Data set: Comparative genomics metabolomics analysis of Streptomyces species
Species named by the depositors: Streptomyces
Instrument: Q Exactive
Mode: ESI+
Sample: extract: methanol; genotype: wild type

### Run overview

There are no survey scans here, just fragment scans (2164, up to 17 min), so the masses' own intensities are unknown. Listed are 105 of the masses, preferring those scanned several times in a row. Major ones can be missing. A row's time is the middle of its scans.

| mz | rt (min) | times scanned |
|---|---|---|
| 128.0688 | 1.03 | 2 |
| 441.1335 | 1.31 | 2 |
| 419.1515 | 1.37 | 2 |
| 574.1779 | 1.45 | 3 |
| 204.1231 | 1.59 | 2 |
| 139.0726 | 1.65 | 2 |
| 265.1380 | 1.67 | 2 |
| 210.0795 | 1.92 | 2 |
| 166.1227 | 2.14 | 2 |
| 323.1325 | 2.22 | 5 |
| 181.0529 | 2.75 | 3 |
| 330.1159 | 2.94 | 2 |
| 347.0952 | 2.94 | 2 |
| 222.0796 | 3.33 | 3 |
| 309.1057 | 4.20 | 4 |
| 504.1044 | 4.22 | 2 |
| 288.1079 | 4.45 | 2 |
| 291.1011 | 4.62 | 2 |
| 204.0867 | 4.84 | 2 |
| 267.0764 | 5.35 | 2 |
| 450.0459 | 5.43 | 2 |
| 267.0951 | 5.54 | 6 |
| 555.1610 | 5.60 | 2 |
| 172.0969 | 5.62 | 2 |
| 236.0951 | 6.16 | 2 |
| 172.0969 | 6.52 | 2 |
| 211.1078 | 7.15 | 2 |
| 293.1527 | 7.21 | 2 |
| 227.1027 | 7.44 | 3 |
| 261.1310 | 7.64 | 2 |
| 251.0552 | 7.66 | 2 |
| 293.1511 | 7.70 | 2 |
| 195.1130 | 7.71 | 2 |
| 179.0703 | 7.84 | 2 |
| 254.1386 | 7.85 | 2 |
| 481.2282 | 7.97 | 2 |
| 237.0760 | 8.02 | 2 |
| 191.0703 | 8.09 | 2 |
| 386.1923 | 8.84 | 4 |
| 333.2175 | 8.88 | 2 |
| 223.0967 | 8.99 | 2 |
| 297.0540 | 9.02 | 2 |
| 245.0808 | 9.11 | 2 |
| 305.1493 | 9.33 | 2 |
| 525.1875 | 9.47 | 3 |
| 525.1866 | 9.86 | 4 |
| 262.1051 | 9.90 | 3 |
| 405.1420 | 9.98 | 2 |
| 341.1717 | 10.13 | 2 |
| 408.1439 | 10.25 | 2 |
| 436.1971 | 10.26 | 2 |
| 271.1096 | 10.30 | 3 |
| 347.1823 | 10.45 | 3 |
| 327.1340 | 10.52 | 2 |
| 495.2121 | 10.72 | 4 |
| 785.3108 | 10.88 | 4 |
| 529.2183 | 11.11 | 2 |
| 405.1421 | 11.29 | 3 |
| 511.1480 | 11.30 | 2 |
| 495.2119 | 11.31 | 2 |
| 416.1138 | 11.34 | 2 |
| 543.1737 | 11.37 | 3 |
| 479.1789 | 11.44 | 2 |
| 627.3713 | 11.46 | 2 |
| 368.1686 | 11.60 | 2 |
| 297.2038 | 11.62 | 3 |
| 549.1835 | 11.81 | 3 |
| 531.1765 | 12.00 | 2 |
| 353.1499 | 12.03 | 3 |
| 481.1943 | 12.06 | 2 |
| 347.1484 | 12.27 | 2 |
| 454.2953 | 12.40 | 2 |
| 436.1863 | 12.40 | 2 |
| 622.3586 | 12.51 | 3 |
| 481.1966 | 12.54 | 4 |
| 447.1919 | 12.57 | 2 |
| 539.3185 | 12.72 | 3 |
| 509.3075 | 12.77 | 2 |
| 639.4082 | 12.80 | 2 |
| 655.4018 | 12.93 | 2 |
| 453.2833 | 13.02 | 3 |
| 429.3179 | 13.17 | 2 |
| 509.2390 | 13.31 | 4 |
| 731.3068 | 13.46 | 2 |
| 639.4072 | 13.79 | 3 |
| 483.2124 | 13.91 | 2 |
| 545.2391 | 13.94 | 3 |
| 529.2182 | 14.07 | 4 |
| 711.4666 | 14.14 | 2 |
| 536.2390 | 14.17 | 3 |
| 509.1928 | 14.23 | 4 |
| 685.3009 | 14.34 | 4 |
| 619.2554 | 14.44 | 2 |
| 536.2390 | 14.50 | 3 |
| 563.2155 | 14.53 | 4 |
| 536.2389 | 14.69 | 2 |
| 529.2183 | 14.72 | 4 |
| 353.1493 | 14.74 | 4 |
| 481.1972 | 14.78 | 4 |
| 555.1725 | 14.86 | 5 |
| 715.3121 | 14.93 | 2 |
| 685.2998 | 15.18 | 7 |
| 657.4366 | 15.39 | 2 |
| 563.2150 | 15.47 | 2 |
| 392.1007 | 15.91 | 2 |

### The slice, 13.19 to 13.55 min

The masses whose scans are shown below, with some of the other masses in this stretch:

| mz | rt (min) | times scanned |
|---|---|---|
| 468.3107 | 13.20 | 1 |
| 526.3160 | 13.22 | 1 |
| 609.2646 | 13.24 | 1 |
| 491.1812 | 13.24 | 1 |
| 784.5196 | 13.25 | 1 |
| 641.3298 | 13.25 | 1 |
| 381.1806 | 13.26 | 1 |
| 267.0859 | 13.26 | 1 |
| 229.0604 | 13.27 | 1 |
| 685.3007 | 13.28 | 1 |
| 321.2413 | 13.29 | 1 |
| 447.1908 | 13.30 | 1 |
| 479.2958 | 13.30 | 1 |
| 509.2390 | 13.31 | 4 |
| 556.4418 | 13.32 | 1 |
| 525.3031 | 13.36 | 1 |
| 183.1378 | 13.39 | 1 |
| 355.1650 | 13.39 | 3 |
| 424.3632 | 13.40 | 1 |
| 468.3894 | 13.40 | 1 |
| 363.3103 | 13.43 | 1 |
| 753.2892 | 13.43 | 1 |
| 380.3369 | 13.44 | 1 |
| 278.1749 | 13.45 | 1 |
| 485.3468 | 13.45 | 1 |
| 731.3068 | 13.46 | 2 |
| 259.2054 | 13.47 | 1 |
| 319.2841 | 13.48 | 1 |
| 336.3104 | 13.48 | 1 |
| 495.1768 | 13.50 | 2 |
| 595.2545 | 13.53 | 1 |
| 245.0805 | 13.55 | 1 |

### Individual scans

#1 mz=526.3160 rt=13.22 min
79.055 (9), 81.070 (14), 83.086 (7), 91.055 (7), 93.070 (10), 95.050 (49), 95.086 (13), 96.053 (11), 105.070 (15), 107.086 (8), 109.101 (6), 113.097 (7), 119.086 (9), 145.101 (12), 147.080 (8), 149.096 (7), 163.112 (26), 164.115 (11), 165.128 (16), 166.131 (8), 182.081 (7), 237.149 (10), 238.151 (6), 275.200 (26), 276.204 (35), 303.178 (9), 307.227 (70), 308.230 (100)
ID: Small ions: 165.128 C11H17O+, 149.096 C10H13O+, 147.080 C10H11O+, 145.101 C11H13+, 119.086 C9H11+, 113.097 C7H13O+, 109.101 C8H13+, 107.086 C8H11+, 105.070 C8H9+, 95.086 C7H11+, 95.050 C6H7O+, 93.070 C7H9+, 91.055 C7H7+, 83.086 C6H11+, 81.070 C6H9+, 79.055 C6H7+.

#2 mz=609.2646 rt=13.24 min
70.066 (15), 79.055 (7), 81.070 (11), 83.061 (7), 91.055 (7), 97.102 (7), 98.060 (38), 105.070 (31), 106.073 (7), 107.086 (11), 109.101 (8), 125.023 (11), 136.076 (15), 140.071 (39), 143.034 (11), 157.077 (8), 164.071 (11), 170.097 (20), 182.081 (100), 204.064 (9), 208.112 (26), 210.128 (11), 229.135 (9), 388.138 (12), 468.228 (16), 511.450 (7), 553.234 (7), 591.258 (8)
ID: Small ions: 170.097 C12H12N+, 157.077 C10H9N2+, 143.034 C6H7O4+, 140.071 C7H10NO2+, 125.023 C6H5O3+, 109.101 C8H13+, 107.086 C8H11+, 105.070 C8H9+, 98.060 C5H8NO+, 97.102 C7H13+, 83.061 C4H7N2+, 81.070 C6H9+, 79.055 C6H7+, 70.066 C4H8N+.

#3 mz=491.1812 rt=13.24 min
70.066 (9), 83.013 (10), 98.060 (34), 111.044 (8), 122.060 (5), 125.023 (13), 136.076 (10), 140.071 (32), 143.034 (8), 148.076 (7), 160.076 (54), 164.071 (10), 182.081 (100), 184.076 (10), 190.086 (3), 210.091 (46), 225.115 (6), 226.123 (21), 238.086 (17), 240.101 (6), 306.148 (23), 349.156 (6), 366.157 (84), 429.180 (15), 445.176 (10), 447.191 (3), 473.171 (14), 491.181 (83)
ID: C27H27N2O7+; most likely C27H26N2O7 as [M+H]+. No structure assigned. Confidence 0.82.
Assigned peaks: 70.066 C4H8N+; 83.013 C4H3O2+; 98.060 C5H8NO+; 111.044 C6H7O2+; 122.060 C7H8NO+; 125.023 C6H5O3+; 136.076 C8H10NO+; 140.071 C7H10NO2+; 143.034 C6H7O4+; 148.076 C9H10NO+; 160.076 C10H10NO+; 164.071 C9H10NO2+; 182.081 C9H12NO3+; 184.076 C12H10NO+; 210.091 C14H12NO+; 226.123 C15H16NO+; 238.086 C15H12NO2+; 349.156 C21H21N2O3+; 366.157 C21H22N2O4+•; 445.176 C26H25N2O5+ loss of CH2O2; 473.171 C27H25N2O6+ loss of H2O; 491.181 precursor

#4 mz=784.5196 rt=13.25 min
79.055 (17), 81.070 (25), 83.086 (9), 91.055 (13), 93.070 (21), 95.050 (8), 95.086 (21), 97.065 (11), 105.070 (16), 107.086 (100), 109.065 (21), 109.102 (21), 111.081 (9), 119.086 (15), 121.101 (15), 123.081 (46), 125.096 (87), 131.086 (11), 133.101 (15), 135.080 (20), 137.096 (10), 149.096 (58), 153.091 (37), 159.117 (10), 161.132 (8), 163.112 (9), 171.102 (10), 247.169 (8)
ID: [M+NH4]+ of C42H70O12; a weak lead is COC1CC(CC2CCC(C)C(C(C)C(=O)O)O2)OC2(OC(C)(C3CCC(C)(C4OC(C5OC(O)(COC(C)=O)C(C)CC5C)CC4C)O3)CC2C)C1C or something close to it. Confidence 0.52.
Chance of each structure for C42H70O12 [M+NH4]+: COC1CC(CC2CCC(C)C(C(C)C(=O)O)O2)OC2(OC(C)(C3CCC(C)(C4OC(C5OC(O)(COC(C)=O)C(C)CC5C)CC4C)O3)CC2C)C1C (39%); something else (61%)
Assigned peaks: 79.055 C6H7+; 81.070 C6H9+; 83.086 C6H11+; 91.055 C7H7+; 93.070 C7H9+; 95.050 C6H7O+; 95.086 C7H11+; 97.065 C6H9O+; 105.070 C8H9+; 107.086 C8H11+; 109.065 C7H9O+; 109.102 C8H13+; 111.081 C7H11O+; 119.086 C9H11+; 121.101 C9H13+; 123.081 C8H11O+; 125.096 C8H13O+; 131.086 C10H11+; 133.101 C10H13+; 135.080 C9H11O+; 137.096 C9H13O+; 149.096 C10H13O+; 153.091 C9H13O2+; 159.117 C12H15+; 161.132 C12H17+; 163.112 C11H15O+; 171.102 C9H15O3+

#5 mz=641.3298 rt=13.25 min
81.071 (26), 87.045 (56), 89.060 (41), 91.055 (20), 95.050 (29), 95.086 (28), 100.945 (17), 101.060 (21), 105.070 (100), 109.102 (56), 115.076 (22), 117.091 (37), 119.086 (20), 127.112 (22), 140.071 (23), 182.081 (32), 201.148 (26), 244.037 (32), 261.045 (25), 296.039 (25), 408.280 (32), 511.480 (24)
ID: Small ions: 140.071 C7H10NO2+, 127.112 C8H15O+, 119.086 C9H11+, 117.091 C6H13O2+, 115.076 C6H11O2+, 109.102 C8H13+, 105.070 C8H9+, 101.060 C5H9O2+, 89.060 C4H9O2+.

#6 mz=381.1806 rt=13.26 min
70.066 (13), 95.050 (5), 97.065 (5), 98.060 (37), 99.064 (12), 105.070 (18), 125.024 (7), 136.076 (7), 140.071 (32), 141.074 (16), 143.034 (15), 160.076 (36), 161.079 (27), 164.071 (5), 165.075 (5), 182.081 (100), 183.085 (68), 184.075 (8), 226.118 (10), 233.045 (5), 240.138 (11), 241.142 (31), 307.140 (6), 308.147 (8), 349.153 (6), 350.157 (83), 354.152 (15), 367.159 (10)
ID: Tentative composition C22H25N2O4+.

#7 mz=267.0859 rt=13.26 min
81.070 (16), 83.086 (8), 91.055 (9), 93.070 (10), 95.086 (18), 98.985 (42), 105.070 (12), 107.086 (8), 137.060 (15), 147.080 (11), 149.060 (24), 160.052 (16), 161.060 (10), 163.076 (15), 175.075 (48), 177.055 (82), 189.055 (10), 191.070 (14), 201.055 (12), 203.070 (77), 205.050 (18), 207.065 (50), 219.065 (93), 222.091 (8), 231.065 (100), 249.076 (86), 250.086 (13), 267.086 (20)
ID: C13H15O6+; most likely C13H14O6 as [M+H]+. No structure assigned. Confidence 0.86.
Assigned peaks: 81.070 C6H9+; 83.086 C6H11+; 91.055 C7H7+; 93.070 C7H9+; 95.086 C7H11+; 105.070 C8H9+; 107.086 C8H11+; 137.060 C8H9O2+; 147.080 C10H11O+; 149.060 C9H9O2+; 160.052 C10H8O2+•; 161.060 C10H9O2+; 163.076 C10H11O2+; 175.075 C11H11O2+ loss of C2H4O4; 177.055 C10H9O3+ loss of C3H6O3; 189.055 C11H9O3+ loss of C2H6O3; 191.070 C11H11O3+ loss of C2H4O3; 201.055 C12H9O3+; 203.070 C12H11O3+ loss of CH2O2 + H2O; 205.050 C11H9O4+ loss of C2H6O2; 207.065 C11H11O4+ loss of C2H4O2; 219.065 C12H11O4+ loss of CH4O2; 231.065 C13H11O4+ loss of 2 H2O; 249.076 C13H13O5+ loss of H2O; 267.086 precursor

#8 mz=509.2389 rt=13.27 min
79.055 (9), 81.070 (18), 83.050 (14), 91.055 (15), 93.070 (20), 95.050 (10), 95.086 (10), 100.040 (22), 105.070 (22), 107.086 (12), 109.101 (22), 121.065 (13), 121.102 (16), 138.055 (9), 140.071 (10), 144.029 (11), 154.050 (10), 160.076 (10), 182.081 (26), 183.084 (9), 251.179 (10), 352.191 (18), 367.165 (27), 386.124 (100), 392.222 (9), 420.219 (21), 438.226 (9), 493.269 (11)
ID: Small ions: 144.029 C5H6NO4+, 140.071 C7H10NO2+, 138.055 C7H8NO2+, 121.102 C9H13+, 121.065 C8H9O+, 109.101 C8H13+, 107.086 C8H11+, 105.070 C8H9+, 100.040 C4H6NO2+, 95.086 C7H11+, 95.050 C6H7O+, 93.070 C7H9+, 91.055 C7H7+, 83.050 C5H7O+, 81.070 C6H9+.

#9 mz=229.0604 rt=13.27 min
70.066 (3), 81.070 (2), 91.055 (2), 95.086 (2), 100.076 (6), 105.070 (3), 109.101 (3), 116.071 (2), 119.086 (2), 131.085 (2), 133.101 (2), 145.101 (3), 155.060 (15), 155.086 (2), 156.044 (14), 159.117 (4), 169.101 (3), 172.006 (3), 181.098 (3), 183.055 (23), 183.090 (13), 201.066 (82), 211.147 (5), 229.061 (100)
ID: C12H9N2O3+; most likely C12H8N2O3 as [M+H]+. No structure assigned. Confidence 0.94.
Chance of each structure for C12H8N2O3 [M+H]+: 1-hydroxy-9H-pyrido[3,4-b]indole-3-carboxylic acid, O=C(O)c1cc2c([nH]c3ccccc32)c(O)n1 (15%); 4-oxo-1,5-dihydropyrido[3,2-b]indole-2-carboxylic acid, O=C(O)c1cc(=O)c2[nH]c3ccccc3c2[nH]1 (3%); something else (82%)
Assigned peaks: 155.060 C10H7N2+ loss of C2H2O3; 156.044 C10H6NO+ loss of C2H3NO2; 183.055 C11H7N2O+ loss of CH2O2; 201.066 C11H9N2O2+ loss of CO; 229.061 precursor

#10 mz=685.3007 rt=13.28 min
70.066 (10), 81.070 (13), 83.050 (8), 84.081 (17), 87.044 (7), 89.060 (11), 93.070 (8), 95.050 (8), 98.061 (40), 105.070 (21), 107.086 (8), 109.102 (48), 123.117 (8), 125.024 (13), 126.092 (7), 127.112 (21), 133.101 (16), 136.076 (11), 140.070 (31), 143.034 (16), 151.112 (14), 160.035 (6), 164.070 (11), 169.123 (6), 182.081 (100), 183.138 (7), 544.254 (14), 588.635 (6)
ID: Small ions: 169.123 C10H17O2+, 151.112 C10H15O+, 136.076 C8H10NO+, 133.101 C10H13+, 127.112 C8H15O+, 126.092 C7H12NO+, 125.024 C6H5O3+, 123.117 C9H15+, 109.102 C8H13+, 107.086 C8H11+, 105.070 C8H9+, 98.061 C5H8NO+, 95.050 C6H7O+, 93.070 C7H9+, 89.060 C4H9O2+, 87.044 C4H7O2+, 84.081 C5H10N+, 83.050 C5H7O+, 81.070 C6H9+, 70.066 C4H8N+.

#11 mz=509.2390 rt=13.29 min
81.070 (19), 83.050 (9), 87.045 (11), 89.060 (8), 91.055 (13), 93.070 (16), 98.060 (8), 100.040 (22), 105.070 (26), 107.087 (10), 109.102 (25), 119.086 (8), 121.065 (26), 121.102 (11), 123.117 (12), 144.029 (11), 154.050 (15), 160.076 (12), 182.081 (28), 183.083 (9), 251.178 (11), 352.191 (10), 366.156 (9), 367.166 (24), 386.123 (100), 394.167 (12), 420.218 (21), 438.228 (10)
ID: Small ions: 160.076 C10H10NO+, 154.050 C7H8NO3+, 144.029 C5H6NO4+, 123.117 C9H15+, 121.102 C9H13+, 121.065 C8H9O+, 119.086 C9H11+, 109.102 C8H13+, 105.070 C8H9+, 100.040 C4H6NO2+, 98.060 C5H8NO+, 93.070 C7H9+, 91.055 C7H7+, 89.060 C4H9O2+, 87.045 C4H7O2+, 83.050 C5H7O+, 81.070 C6H9+.

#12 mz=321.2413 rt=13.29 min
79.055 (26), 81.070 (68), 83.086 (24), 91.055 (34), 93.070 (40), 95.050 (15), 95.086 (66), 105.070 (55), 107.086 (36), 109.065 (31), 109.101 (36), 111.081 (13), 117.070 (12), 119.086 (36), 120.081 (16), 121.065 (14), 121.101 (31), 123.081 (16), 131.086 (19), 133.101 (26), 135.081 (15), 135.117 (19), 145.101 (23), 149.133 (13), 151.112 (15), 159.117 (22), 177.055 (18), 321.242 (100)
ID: Ion C20H33O3+; neutral C20H32O3, RDBE 5; structure open.
Assigned peaks: 79.055 C6H7+; 81.070 C6H9+; 83.086 C6H11+; 91.055 C7H7+; 93.070 C7H9+; 95.050 C6H7O+; 95.086 C7H11+; 105.070 C8H9+; 107.086 C8H11+; 109.065 C7H9O+; 109.101 C8H13+; 111.081 C7H11O+; 117.070 C9H9+; 119.086 C9H11+; 121.065 C8H9O+; 121.101 C9H13+; 123.081 C8H11O+; 131.086 C10H11+; 133.101 C10H13+; 135.081 C9H11O+; 135.117 C10H15+; 145.101 C11H13+; 149.133 C11H17+; 151.112 C10H15O+; 159.117 C12H15+; 321.242 precursor

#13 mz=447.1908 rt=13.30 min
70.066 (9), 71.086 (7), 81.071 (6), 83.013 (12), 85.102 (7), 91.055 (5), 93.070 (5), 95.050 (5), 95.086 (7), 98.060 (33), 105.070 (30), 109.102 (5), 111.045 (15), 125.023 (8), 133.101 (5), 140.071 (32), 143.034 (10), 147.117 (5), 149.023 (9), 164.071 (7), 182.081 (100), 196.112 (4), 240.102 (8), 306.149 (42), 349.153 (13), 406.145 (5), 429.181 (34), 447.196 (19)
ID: Neutral losses: H2O to 429.181. Small ions: 143.034 C6H7O4+, 140.071 C7H10NO2+, 133.101 C10H13+, 125.023 C6H5O3+, 111.045 C6H7O2+, 109.102 C8H13+, 105.070 C8H9+, 98.060 C5H8NO+, 95.086 C7H11+, 93.070 C7H9+, 91.055 C7H7+, 85.102 C6H13+, 81.071 C6H9+, 70.066 C4H8N+. Candidate ion formulas, none certain: C18H31N4O7S+ 0.40.

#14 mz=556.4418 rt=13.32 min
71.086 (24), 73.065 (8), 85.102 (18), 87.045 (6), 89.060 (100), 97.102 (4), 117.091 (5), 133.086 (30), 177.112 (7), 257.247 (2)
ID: [M+NH4]+ of C28H58O9; a weak lead is Octaethylene glycol monododecyl ether, CCCCCCCCCCCCOCCOCCOCCOCCOCCOCCOCCOCCO or something close to it. Confidence 0.57. Likely class: Organooxygen compounds.
Assigned peaks: 71.086 C5H11+; 73.065 C4H9O+; 85.102 C6H13+; 87.045 C4H7O2+; 89.060 C4H9O2+; 117.091 C6H13O2+; 133.086 C6H13O3+; 177.112 C8H17O4+

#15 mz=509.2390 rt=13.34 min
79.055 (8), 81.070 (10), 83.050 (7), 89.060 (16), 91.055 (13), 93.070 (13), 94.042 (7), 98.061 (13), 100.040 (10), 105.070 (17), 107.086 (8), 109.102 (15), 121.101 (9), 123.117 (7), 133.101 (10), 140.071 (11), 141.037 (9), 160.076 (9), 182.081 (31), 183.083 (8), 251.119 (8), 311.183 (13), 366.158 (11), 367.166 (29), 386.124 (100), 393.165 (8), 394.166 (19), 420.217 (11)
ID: Small ions: 160.076 C10H10NO+, 140.071 C7H10NO2+, 133.101 C10H13+, 123.117 C9H15+, 121.101 C9H13+, 109.102 C8H13+, 107.086 C8H11+, 105.070 C8H9+, 100.040 C4H6NO2+, 98.061 C5H8NO+, 93.070 C7H9+, 91.055 C7H7+, 89.060 C4H9O2+, 81.070 C6H9+, 79.055 C6H7+.

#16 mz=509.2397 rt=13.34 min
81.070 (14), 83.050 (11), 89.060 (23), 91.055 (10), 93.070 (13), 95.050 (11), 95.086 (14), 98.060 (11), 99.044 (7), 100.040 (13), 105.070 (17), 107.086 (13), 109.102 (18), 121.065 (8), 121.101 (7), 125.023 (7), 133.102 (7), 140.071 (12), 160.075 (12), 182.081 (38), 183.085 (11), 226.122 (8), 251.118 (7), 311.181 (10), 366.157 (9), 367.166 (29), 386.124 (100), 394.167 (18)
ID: Small ions: 140.071 C7H10NO2+, 133.102 C10H13+, 121.101 C9H13+, 109.102 C8H13+, 107.086 C8H11+, 105.070 C8H9+, 100.040 C4H6NO2+, 99.044 C5H7O2+, 98.060 C5H8NO+, 95.086 C7H11+, 95.050 C6H7O+, 93.070 C7H9+, 91.055 C7H7+, 89.060 C4H9O2+, 83.050 C5H7O+, 81.070 C6H9+. Candidate ion formulas, none certain: C27H33N4O6+ 0.23.

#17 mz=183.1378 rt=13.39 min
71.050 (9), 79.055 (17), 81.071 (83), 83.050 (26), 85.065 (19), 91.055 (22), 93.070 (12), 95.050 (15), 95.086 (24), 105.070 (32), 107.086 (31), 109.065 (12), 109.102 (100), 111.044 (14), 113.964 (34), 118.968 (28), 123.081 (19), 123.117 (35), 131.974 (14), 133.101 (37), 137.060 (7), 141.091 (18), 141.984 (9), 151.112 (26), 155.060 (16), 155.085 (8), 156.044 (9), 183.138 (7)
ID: C11H19O2+; most likely C11H18O2 as [M+H]+. No structure assigned. Confidence 0.86.
Assigned peaks: 71.050 C4H7O+; 79.055 C6H7+; 81.071 C6H9+; 83.050 C5H7O+; 85.065 C5H9O+ loss of C6H10O; 91.055 C7H7+; 93.070 C7H9+ loss of C4H10O2; 95.050 C6H7O+ loss of C5H12O; 95.086 C7H11+ loss of C4H8O2; 105.070 C8H9+; 107.086 C8H11+ loss of C3H8O2; 109.065 C7H9O+ loss of C4H10O; 109.102 C8H13+ loss of C3H6O2; 111.044 C6H7O2+ loss of C5H12; 123.081 C8H11O+ loss of C3H8O; 123.117 C9H15+ loss of C2H4O2; 133.101 C10H13+; 141.091 C8H13O2+ loss of C3H6; 151.112 C10H15O+ loss of CH4O; 183.138 precursor

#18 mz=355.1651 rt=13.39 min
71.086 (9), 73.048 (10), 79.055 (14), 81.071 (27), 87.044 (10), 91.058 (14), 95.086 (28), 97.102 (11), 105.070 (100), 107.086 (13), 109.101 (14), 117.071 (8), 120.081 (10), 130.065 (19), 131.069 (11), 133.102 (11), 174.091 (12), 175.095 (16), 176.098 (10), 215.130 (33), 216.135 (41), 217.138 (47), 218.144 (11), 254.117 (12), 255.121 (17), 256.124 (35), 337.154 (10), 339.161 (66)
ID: Tentatively Asperorydine H, CNc1cccc2c1C(=O)C1C3C(O)=C(C(C)=O)C(=O)N3C(C)(C)C1C2 (C20H22N2O4, [M+H]+). This scan alone may not settle the call. Confidence 0.60.
Chance of each structure for C20H22N2O4 [M+H]+: Asperorydine H, CNc1cccc2c1C(=O)C1C3C(O)=C(C(C)=O)C(=O)N3C(C)(C)C1C2 (60%); something else (40%)
Assigned peaks: 71.086 C5H11+; 79.055 C6H7+; 81.071 C6H9+; 87.044 C4H7O2+; 95.086 C7H11+; 97.102 C7H13+; 105.070 C8H9+; 107.086 C8H11+; 109.101 C8H13+; 117.071 C9H9+; 120.081 C8H10N+; 130.065 C9H8N+; 133.102 C10H13+; 174.091 C11H12NO+; 215.130 C14H17NO+•

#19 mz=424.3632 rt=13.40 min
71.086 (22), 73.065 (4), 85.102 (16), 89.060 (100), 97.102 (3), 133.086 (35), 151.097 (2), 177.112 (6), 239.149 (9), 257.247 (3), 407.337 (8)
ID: Likely Laureth-5, CCCCCCCCCCCCOCCOCCOCCOCCOCCO or a close isomer (C22H46O6, [M+NH4]+). Confidence 0.81. Likely class: Organooxygen compounds.
Assigned peaks: 71.086 C5H11+; 85.102 C6H13+; 239.149 C10H23O6+; 407.337 C22H47O6+ loss of NH3

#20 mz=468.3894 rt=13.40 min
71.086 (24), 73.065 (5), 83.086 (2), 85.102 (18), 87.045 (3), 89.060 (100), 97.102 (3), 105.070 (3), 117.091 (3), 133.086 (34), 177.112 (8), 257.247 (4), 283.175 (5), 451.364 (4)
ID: [M+NH4]+ of C24H50O7; a weak lead is Hexaethylene glycol monododecyl ether, CCCCCCCCCCCCOCCOCCOCCOCCOCCOCCO or something close to it. Confidence 0.56. Likely class: Organooxygen compounds.
Assigned peaks: 71.086 C5H11+; 73.065 C4H9O+; 85.102 C6H13+; 451.364 C24H51O7+ loss of NH3

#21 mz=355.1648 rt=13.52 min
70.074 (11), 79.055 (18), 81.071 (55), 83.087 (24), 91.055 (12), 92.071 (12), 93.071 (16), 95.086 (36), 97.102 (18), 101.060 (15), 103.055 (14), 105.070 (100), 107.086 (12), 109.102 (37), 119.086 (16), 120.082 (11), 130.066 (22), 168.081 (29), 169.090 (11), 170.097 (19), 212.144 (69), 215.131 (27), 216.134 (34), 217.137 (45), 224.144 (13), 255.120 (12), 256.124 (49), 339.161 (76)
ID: Tentatively Asperorydine H, CNc1cccc2c1C(=O)C1C3C(O)=C(C(C)=O)C(=O)N3C(C)(C)C1C2 (C20H22N2O4, [M+H]+). This scan alone may not settle the call. Confidence 0.58.
Chance of each structure for C20H22N2O4 [M+H]+: Asperorydine H, CNc1cccc2c1C(=O)C1C3C(O)=C(C(C)=O)C(=O)N3C(C)(C)C1C2 (58%); something else (42%)
Assigned peaks: 79.055 C6H7+; 81.071 C6H9+; 83.087 C6H11+; 91.055 C7H7+; 92.071 C3H10NO2+; 93.071 C7H9+; 95.086 C7H11+; 97.102 C7H13+; 101.060 C5H9O2+; 103.055 C8H7+; 105.070 C8H9+; 107.086 C8H11+; 109.102 C8H13+; 119.086 C9H11+; 120.082 C8H10N+; 130.066 C9H8N+; 168.081 C12H10N+; 169.090 C12H11N+•; 170.097 C12H12N+; 212.144 C15H18N+; 215.131 C14H17NO+•; 224.144 C16H18N+

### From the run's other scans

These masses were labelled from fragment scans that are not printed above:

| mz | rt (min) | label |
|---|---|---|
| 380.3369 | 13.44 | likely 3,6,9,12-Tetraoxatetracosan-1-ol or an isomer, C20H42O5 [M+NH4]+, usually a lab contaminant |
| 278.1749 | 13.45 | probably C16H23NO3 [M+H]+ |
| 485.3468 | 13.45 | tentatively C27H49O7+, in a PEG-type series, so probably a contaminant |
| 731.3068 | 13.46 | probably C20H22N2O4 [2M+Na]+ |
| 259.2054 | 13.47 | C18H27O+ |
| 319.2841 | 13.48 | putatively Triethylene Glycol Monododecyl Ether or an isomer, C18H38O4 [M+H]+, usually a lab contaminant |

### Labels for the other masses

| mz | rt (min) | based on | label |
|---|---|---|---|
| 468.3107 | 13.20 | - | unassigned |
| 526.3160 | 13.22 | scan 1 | unassigned |
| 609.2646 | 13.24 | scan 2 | unassigned |
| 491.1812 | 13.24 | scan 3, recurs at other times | probably C27H26N2O7 [M+H]+ (perhaps background, or a peak's tail) |
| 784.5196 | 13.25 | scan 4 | tentatively COC1CC(CC2CCC(C)C(C(C)C(=O)O)O2)OC2(OC(C)(C3CCC(C)(C4OC(C5OC(O)(COC(C)=O)C(C)CC5C)CC4C)O3)CC2C)C1C or an isomer, C42H70O12 [M+NH4]+ |
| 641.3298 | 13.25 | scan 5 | unassigned |
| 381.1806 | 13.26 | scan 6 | tentatively C22H25N2O4+ |
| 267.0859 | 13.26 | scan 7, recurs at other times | probably C13H14O6 [M+H]+ (perhaps background, or a peak's tail) |
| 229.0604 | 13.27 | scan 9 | probably C12H8N2O3 [M+H]+ |
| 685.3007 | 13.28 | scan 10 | unassigned |
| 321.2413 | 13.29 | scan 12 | C20H33O3+ |
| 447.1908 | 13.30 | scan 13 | unassigned |
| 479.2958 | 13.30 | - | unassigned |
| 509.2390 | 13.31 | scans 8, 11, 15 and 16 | unassigned |
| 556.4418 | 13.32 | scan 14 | tentatively Octaethylene glycol monododecyl ether or an isomer, C28H58O9 [M+NH4]+, usually a lab contaminant |
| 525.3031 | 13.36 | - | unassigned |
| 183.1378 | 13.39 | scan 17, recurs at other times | probably C11H18O2 [M+H]+ (perhaps background, or a peak's tail) |
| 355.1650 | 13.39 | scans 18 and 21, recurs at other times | tentatively Asperorydine H, C20H22N2O4 [M+H]+ (perhaps background, or a peak's tail) |
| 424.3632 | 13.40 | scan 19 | likely Laureth-5 or an isomer, C22H46O6 [M+NH4]+, usually a lab contaminant |
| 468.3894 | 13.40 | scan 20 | tentatively Hexaethylene glycol monododecyl ether or an isomer, C24H50O7 [M+NH4]+, usually a lab contaminant |
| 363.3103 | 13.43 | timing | probably [M+H]+ of the molecule that gives 380.3369 (likely 3,6,9,12-Tetraoxatetracosan-1-ol or an isomer), usually a lab contaminant |
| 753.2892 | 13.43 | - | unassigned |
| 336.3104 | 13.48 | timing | probably [M+NH4]+ of the molecule that gives 319.2841 (putatively Triethylene Glycol Monododecyl Ether or an isomer), usually a lab contaminant |
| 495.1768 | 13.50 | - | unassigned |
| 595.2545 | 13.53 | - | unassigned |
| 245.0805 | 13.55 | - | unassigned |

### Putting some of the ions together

- At 13.44 min, 2 masses probably come from one molecule, likely 3,6,9,12-Tetraoxatetracosan-1-ol or an isomer (C20H42O5), usually a lab contaminant: 380.3369 [M+NH4]+ and 363.3103 [M+H]+.
- At 13.48 min, 2 masses probably come from one molecule, putatively Triethylene Glycol Monododecyl Ether or an isomer (C18H38O4), usually a lab contaminant: 319.2841 [M+H]+ and 336.3104 [M+NH4]+.